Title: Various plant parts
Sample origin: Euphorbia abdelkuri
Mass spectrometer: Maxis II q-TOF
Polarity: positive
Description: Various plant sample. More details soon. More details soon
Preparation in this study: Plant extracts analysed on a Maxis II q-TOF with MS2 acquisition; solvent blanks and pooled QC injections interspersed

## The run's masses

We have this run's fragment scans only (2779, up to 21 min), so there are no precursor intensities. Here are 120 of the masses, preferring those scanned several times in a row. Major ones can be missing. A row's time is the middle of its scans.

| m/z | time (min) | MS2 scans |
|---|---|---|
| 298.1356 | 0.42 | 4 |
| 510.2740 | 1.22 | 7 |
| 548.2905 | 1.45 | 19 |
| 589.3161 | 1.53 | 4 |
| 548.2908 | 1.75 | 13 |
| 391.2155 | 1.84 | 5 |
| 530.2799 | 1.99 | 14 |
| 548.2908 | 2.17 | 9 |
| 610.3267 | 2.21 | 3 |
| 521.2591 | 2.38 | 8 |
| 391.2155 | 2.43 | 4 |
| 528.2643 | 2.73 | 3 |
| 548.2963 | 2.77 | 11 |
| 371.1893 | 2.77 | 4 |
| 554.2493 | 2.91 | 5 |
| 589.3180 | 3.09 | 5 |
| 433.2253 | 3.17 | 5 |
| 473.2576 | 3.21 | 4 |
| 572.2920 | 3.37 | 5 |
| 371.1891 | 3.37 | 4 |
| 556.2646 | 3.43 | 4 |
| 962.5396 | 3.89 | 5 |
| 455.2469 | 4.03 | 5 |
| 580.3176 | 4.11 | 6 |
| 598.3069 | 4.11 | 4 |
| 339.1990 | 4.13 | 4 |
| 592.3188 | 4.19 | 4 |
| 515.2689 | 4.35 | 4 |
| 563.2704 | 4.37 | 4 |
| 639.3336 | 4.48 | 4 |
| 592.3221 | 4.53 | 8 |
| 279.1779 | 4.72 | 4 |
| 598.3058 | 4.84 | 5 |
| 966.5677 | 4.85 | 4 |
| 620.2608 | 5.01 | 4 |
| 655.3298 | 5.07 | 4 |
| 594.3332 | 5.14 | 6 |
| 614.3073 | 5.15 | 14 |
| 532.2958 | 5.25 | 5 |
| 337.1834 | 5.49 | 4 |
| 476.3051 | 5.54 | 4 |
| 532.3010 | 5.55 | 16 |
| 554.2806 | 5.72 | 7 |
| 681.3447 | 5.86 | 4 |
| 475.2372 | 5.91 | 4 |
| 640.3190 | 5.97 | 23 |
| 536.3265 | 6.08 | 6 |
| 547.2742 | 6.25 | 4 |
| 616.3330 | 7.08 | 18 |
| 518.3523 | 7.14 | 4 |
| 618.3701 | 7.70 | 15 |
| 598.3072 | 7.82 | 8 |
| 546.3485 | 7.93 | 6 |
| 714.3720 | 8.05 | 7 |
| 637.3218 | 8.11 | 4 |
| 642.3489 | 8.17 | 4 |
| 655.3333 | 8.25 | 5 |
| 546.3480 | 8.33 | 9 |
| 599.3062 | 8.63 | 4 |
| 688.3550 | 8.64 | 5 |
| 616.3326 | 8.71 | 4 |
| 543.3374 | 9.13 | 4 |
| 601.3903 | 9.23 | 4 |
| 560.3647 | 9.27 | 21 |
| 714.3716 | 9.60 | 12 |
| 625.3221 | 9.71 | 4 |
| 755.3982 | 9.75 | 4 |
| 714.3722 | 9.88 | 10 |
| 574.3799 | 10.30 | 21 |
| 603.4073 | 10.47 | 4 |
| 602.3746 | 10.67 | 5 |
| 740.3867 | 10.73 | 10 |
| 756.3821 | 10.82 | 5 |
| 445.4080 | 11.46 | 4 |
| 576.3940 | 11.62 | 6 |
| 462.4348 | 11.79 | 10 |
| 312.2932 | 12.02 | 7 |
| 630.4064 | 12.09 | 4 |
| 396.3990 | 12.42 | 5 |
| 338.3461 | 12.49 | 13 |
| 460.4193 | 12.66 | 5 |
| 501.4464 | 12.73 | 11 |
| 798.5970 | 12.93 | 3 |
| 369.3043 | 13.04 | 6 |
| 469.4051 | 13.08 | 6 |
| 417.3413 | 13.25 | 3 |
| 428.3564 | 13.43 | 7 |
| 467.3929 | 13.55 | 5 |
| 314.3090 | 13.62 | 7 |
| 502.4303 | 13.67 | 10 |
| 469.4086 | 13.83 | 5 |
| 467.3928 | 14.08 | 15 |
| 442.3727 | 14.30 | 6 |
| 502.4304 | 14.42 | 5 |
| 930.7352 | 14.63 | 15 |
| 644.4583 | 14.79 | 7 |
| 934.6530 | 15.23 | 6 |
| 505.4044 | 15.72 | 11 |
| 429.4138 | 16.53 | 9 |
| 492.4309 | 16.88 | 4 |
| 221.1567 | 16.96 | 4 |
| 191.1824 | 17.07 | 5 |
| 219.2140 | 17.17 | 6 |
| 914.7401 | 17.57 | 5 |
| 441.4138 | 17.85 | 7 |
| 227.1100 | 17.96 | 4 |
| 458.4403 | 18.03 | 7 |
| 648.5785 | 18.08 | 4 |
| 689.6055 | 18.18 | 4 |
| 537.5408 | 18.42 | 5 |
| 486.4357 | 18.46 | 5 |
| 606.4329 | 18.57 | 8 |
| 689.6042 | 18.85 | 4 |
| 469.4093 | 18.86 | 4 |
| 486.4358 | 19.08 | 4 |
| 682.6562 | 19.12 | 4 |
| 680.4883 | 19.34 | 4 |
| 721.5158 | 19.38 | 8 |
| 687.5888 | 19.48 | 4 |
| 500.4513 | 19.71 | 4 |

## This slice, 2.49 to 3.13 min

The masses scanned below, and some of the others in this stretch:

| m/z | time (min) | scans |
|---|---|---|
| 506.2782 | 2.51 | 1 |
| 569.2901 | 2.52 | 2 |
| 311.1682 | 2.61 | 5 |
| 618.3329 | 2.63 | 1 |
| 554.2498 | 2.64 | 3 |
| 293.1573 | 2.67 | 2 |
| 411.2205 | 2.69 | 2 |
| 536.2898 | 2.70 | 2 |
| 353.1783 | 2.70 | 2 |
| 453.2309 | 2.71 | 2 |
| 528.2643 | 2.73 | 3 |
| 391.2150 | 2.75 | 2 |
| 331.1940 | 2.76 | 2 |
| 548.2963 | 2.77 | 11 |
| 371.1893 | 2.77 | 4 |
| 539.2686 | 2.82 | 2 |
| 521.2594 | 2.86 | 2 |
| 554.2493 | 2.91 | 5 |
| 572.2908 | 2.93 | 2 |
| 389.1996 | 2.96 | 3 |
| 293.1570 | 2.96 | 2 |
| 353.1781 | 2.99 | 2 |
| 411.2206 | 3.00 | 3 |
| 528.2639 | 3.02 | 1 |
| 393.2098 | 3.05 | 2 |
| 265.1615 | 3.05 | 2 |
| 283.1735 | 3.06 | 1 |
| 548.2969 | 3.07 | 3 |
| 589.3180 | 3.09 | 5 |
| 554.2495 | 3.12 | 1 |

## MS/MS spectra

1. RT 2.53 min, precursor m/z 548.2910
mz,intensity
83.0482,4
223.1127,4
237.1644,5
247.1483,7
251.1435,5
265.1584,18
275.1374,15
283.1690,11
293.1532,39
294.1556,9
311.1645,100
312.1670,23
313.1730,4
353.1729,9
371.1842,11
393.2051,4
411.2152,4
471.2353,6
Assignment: Best ion formula, uncertain: C29H42NO9+. This scan alone may not settle the call.
Peaks: m/z 83.0482 C5H7O+; m/z 223.1127 C16H15O+; m/z 237.1644 C18H21+; m/z 247.1483 C19H19+; m/z 251.1435 C18H19O+; m/z 265.1584 C19H21O+; m/z 283.1690 C19H23O2+; m/z 293.1532 C20H21O2+; m/z 311.1645 C20H23O3+; m/z 353.1729 C22H25O4+; m/z 371.1842 C22H27O5+; m/z 471.2353 C27H35O7+

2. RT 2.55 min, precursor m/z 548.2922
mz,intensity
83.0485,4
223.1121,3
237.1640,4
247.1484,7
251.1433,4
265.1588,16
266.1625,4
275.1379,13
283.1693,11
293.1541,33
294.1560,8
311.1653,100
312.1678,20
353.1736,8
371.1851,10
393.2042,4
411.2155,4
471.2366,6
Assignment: Best ion formula, uncertain: C29H42NO9+. This scan alone may not settle the call.
Peaks: m/z 237.1640 C18H21+; m/z 247.1484 C19H19+; m/z 251.1433 C18H19O+; m/z 265.1588 C19H21O+; m/z 283.1693 C19H23O2+; m/z 293.1541 C20H21O2+; m/z 311.1653 C20H23O3+; m/z 353.1736 C22H25O4+; m/z 371.1851 C22H27O5+; m/z 471.2366 C27H35O7+

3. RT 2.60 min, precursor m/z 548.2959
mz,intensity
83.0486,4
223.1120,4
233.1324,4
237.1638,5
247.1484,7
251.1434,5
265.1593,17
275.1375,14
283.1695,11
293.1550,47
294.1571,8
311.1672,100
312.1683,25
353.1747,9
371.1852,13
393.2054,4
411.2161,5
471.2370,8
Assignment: Ranked ion formulas (unconfirmed): C26H47NO9P+, score 0.11. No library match.

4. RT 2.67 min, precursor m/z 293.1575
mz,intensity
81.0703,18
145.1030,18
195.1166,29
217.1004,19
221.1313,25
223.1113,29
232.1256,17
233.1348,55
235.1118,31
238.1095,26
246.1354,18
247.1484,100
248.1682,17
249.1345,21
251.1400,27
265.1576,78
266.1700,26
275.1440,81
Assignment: Precursor loses C2H4O2 to 233.1348. Fragments with one fitting formula: 81.0703 C6H9+. No confident formula. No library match.

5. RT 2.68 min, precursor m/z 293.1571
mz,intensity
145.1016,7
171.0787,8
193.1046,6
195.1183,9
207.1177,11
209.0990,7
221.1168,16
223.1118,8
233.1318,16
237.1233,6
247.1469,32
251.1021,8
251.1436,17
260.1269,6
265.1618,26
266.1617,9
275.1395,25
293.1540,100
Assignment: Precursor loses CO to 265.1618. No confident formula. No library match.

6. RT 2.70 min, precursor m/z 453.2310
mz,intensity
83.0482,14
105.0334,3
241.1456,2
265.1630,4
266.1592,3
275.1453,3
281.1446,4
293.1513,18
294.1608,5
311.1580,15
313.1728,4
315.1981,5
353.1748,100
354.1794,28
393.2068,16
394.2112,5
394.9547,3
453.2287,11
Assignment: Precursor loses C2H4O2 to 393.2068. Ranked ion formulas (unconfirmed): C25H33N4O2S+, score 0.10. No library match.

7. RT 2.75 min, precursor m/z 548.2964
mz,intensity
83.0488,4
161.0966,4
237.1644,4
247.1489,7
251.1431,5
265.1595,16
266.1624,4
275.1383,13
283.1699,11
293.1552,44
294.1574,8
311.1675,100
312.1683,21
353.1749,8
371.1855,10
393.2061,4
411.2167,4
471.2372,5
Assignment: Ranked ion formulas (unconfirmed): C26H47NO9P+, score 0.14. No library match.

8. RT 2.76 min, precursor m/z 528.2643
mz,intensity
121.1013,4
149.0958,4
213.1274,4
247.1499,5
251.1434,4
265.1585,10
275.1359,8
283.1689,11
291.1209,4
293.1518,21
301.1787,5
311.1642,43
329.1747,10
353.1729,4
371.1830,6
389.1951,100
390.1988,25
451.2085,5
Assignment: Likely formula C29H34O8 ([M+NH4]+, ion C29H38NO8+). This scan alone may not settle the call.
Peaks: m/z 247.1499 C19H19+; m/z 265.1585 C19H21O+; m/z 283.1689 C19H23O2+; m/z 291.1209 C16H19O5+; m/z 293.1518 C20H21O2+; m/z 301.1787 C19H25O3+; m/z 311.1642 C20H23O3+; m/z 329.1747 C20H25O4+; m/z 353.1729 C22H25O4+; m/z 371.1830 C22H27O5+; m/z 389.1951 C22H29O6+; m/z 451.2085 C27H31O6+

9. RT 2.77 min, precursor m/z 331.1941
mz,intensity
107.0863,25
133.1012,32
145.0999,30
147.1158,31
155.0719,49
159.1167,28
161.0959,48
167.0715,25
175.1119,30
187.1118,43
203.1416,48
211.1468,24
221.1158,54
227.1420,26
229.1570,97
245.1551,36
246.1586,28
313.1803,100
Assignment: Best ion formula, uncertain: C20H27O4+.
Peaks: m/z 107.0863 C8H11+; m/z 133.1012 C10H13+; m/z 145.0999 C11H13+; m/z 147.1158 C11H15+; m/z 159.1167 C12H15+; m/z 161.0959 C11H13O+; m/z 167.0715 C9H11O3+; m/z 175.1119 C12H15O+; m/z 187.1118 C13H15O+; m/z 203.1416 C14H19O+; m/z 211.1468 C16H19+; m/z 221.1158 C13H17O3+; m/z 227.1420 C16H19O+; m/z 229.1570 C16H21O+; m/z 245.1551 C16H21O2+

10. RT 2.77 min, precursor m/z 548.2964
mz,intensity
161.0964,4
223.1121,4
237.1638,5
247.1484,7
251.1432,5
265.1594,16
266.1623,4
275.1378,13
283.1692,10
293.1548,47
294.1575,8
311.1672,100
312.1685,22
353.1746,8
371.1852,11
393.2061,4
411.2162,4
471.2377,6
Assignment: Ranked ion formulas (unconfirmed): C26H47NO9P+, score 0.11. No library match.

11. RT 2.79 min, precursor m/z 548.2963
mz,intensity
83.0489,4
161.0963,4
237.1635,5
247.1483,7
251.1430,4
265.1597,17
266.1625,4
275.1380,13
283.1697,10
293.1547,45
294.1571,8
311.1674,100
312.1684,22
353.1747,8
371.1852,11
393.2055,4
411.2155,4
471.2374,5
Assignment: Ranked ion formulas (unconfirmed): C26H47NO9P+, score 0.11. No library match.

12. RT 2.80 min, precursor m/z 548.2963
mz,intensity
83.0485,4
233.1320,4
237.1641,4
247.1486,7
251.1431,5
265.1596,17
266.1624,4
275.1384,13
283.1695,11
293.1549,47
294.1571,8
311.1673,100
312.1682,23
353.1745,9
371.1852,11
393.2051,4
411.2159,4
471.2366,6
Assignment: Ranked ion formulas (unconfirmed): C26H47NO9P+, score 0.13. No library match.

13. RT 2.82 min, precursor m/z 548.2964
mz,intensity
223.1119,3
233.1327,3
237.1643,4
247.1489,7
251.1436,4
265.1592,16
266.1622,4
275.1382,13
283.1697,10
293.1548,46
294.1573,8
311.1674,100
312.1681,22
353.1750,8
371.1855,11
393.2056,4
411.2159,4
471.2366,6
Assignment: Ranked ion formulas (unconfirmed): C26H47NO9P+, score 0.11. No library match.

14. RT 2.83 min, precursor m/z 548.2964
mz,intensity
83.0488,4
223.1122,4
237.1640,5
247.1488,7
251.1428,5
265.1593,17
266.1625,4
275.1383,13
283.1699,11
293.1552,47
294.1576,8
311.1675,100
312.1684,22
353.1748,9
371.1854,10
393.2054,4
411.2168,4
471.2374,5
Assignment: Ranked ion formulas (unconfirmed): C26H47NO9P+, score 0.11. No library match.

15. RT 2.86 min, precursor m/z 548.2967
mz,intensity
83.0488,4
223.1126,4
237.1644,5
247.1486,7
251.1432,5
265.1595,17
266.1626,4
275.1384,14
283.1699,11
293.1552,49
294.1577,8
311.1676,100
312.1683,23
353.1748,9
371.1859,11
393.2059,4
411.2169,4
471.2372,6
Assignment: Ranked ion formulas (unconfirmed): C26H47NO9P+, score 0.13. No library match.

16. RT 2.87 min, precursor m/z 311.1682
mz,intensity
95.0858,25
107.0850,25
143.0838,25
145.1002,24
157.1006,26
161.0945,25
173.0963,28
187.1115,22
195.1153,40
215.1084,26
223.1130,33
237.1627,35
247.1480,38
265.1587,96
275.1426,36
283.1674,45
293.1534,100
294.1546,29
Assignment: Best ion formula, uncertain: C20H23O3+.
Peaks: m/z 95.0858 C7H11+; m/z 107.0850 C8H11+; m/z 143.0838 C11H11+; m/z 145.1002 C11H13+; m/z 157.1006 C12H13+; m/z 161.0945 C11H13O+; m/z 173.0963 C12H13O+; m/z 187.1115 C13H15O+; m/z 195.1153 C15H15+; m/z 215.1084 C14H15O2+; m/z 223.1130 C16H15O+; m/z 237.1627 C18H21+; m/z 247.1480 C19H19+; m/z 265.1587 C19H21O+; m/z 275.1426 C20H19O+; m/z 283.1674 C19H23O2+; m/z 293.1534 C20H21O2+

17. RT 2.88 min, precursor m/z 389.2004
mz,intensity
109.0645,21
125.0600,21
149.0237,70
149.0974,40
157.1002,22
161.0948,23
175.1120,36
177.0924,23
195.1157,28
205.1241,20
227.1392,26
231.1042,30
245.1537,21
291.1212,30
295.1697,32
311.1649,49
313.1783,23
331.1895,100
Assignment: Best ion formula, uncertain: C22H29O6+. This scan alone may not settle the call.
Peaks: m/z 109.0645 C7H9O+; m/z 125.0600 C7H9O2+; m/z 149.0237 C8H5O3+; m/z 149.0974 C10H13O+; m/z 157.1002 C12H13+; m/z 161.0948 C11H13O+; m/z 175.1120 C12H15O+; m/z 177.0924 C11H13O2+; m/z 195.1157 C15H15+; m/z 205.1241 C13H17O2+; m/z 245.1537 C16H21O2+; m/z 291.1212 C16H19O5+; m/z 311.1649 C20H23O3+; m/z 331.1895 C20H27O4+

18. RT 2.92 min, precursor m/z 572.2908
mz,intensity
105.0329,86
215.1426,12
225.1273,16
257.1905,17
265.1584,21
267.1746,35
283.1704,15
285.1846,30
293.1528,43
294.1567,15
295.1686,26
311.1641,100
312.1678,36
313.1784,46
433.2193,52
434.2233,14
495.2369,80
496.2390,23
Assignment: Composition C31H42NO9+; not identified further.
Peaks: m/z 105.0329 C7H5O+; m/z 215.1426 C15H19O+; m/z 225.1273 C16H17O+; m/z 257.1905 C18H25O+; m/z 265.1584 C19H21O+; m/z 267.1746 C19H23O+; m/z 283.1704 C19H23O2+; m/z 285.1846 C19H25O2+; m/z 293.1528 C20H21O2+; m/z 311.1641 C20H23O3+; m/z 433.2193 C24H33O7+; m/z 495.2369 C29H35O7+

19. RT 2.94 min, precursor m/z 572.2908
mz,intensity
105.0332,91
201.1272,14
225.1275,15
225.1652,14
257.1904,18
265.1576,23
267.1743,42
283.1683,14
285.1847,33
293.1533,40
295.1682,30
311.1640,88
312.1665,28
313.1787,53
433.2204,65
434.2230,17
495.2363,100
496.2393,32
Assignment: Likely formula C31H38O9 ([M+NH4]+, ion C31H42NO9+).
Peaks: m/z 105.0332 C7H5O+; m/z 201.1272 C14H17O+; m/z 225.1275 C16H17O+; m/z 225.1652 C17H21+; m/z 257.1904 C18H25O+; m/z 265.1576 C19H21O+; m/z 267.1743 C19H23O+; m/z 283.1683 C19H23O2+; m/z 285.1847 C19H25O2+; m/z 293.1533 C20H21O2+; m/z 311.1640 C20H23O3+; m/z 433.2204 C24H33O7+; m/z 495.2363 C29H35O7+

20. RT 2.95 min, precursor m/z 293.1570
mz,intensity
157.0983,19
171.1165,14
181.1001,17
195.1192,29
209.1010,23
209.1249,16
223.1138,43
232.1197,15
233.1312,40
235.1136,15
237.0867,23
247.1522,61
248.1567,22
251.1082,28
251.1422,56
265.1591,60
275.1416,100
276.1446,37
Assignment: Precursor loses C3H6 to 251.1082, CH2O2 to 247.1522. No confident formula. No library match.

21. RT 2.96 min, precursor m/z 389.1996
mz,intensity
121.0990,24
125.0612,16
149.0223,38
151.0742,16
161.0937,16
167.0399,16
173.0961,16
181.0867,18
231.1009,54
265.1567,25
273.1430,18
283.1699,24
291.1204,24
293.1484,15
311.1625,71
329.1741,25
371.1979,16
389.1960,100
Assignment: Likely formula C22H28O6 ([M+H]+, ion C22H29O6+). This scan alone may not settle the call.
Peaks: m/z 125.0612 C7H9O2+; m/z 149.0223 C8H5O3+; m/z 151.0742 C9H11O2+; m/z 173.0961 C12H13O+; m/z 181.0867 C10H13O3+; m/z 231.1009 C14H15O3+; m/z 265.1567 C19H21O+; m/z 283.1699 C19H23O2+; m/z 291.1204 C16H19O5+; m/z 311.1625 C20H23O3+; m/z 329.1741 C20H25O4+; m/z 389.1960 precursor

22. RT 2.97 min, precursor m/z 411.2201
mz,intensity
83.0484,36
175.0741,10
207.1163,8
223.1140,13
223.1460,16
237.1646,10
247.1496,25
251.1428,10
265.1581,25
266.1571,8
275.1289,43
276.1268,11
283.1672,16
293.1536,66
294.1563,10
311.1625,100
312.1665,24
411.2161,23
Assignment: Composition C25H31O5+; not identified further.
Peaks: m/z 83.0484 C5H7O+; m/z 175.0741 C11H11O2+; m/z 207.1163 C16H15+; m/z 223.1460 C17H19+; m/z 237.1646 C18H21+; m/z 247.1496 C19H19+; m/z 251.1428 C18H19O+; m/z 265.1581 C19H21O+; m/z 275.1289 C16H19O4+; m/z 283.1672 C19H23O2+; m/z 293.1536 C20H21O2+; m/z 311.1625 C20H23O3+; m/z 411.2161 precursor

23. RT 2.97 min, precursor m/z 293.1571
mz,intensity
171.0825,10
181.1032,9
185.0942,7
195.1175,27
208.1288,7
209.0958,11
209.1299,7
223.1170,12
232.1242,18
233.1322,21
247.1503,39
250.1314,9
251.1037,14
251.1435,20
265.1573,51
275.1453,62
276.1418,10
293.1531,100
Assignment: Precursor loses H2O to 275.1453, CH2O2 to 247.1503. No confident formula. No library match.

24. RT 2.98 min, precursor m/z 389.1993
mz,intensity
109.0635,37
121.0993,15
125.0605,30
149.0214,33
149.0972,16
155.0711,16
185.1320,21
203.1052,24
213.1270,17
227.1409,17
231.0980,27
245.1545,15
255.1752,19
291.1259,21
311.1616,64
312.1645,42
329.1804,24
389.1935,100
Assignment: Likely formula C22H28O6 ([M+H]+, ion C22H29O6+). This scan alone may not settle the call.
Peaks: m/z 109.0635 C7H9O+; m/z 121.0993 C9H13+; m/z 125.0605 C7H9O2+; m/z 149.0214 C8H5O3+; m/z 149.0972 C10H13O+; m/z 155.0711 C8H11O3+; m/z 185.1320 C14H17+; m/z 203.1052 C13H15O2+; m/z 213.1270 C15H17O+; m/z 227.1409 C16H19O+; m/z 245.1545 C16H21O2+; m/z 255.1752 C18H23O+; m/z 311.1616 C20H23O3+; m/z 389.1935 precursor

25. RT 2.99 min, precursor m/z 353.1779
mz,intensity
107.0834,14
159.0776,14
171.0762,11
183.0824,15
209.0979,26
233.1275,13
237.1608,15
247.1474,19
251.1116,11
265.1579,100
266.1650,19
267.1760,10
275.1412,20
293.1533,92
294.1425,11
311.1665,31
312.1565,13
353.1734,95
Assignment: Best ion formula, uncertain: C22H25O4+. Another ion of the same compound would help confirm this.
Peaks: m/z 107.0834 C8H11+; m/z 209.0979 C15H13O+; m/z 237.1608 C18H21+; m/z 247.1474 C19H19+; m/z 265.1579 C19H21O+; m/z 267.1760 C19H23O+; m/z 275.1412 C20H19O+; m/z 293.1533 C20H21O2+; m/z 311.1665 C20H23O3+; m/z 353.1734 precursor

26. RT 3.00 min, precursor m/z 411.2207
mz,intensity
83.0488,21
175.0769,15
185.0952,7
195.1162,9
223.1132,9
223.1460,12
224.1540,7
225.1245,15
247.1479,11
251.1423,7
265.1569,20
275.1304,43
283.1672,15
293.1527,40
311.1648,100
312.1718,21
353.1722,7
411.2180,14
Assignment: Composition C25H31O5+; not identified further.
Peaks: m/z 83.0488 C5H7O+; m/z 175.0769 C11H11O2+; m/z 185.0952 C13H13O+; m/z 195.1162 C15H15+; m/z 223.1132 C16H15O+; m/z 223.1460 C17H19+; m/z 225.1245 C16H17O+; m/z 247.1479 C19H19+; m/z 251.1423 C18H19O+; m/z 265.1569 C19H21O+; m/z 275.1304 C16H19O4+; m/z 283.1672 C19H23O2+; m/z 293.1527 C20H21O2+; m/z 311.1648 C20H23O3+; m/z 353.1722 C22H25O4+; m/z 411.2180 precursor

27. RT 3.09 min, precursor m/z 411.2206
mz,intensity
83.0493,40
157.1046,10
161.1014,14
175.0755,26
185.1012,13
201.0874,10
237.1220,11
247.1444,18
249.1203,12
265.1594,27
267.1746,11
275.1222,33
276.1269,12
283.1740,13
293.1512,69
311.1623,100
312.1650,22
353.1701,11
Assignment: Composition C25H31O5+; not identified further. This scan alone may not settle the call.
Peaks: m/z 83.0493 C5H7O+; m/z 175.0755 C11H11O2+; m/z 265.1594 C19H21O+; m/z 267.1746 C19H23O+; m/z 293.1512 C20H21O2+; m/z 311.1623 C20H23O3+; m/z 353.1701 C22H25O4+

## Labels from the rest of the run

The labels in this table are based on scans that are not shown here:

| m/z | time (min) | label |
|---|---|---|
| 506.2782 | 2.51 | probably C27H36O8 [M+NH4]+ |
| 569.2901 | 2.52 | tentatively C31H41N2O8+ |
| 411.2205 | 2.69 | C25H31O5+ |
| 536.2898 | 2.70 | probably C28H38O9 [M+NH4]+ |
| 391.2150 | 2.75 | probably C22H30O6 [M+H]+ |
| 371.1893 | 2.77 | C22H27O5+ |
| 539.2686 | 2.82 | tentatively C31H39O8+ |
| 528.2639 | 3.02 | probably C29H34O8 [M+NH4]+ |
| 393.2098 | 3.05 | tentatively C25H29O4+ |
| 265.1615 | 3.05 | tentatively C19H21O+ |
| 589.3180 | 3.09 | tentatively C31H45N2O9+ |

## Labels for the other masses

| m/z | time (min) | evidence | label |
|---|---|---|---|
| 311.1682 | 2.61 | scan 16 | tentatively C20H23O3+ |
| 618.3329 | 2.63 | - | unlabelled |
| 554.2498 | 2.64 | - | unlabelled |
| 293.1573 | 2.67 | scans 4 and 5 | unlabelled |
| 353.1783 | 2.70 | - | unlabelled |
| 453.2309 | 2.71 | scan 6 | unlabelled |
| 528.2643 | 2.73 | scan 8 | probably C29H34O8 [M+NH4]+ |
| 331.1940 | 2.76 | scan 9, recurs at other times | tentatively C20H27O4+ (perhaps background, or a peak's tail) |
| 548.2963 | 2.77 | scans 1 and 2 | tentatively C29H42NO9+ |
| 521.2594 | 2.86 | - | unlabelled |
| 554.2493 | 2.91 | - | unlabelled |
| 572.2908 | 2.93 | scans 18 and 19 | probably C31H38O9 [M+NH4]+ |
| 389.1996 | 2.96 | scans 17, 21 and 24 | probably C22H28O6 [M+H]+ |
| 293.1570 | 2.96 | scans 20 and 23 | unlabelled |
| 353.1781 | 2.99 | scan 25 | tentatively C22H25O4+ |
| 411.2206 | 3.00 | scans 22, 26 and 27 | C25H31O5+ |
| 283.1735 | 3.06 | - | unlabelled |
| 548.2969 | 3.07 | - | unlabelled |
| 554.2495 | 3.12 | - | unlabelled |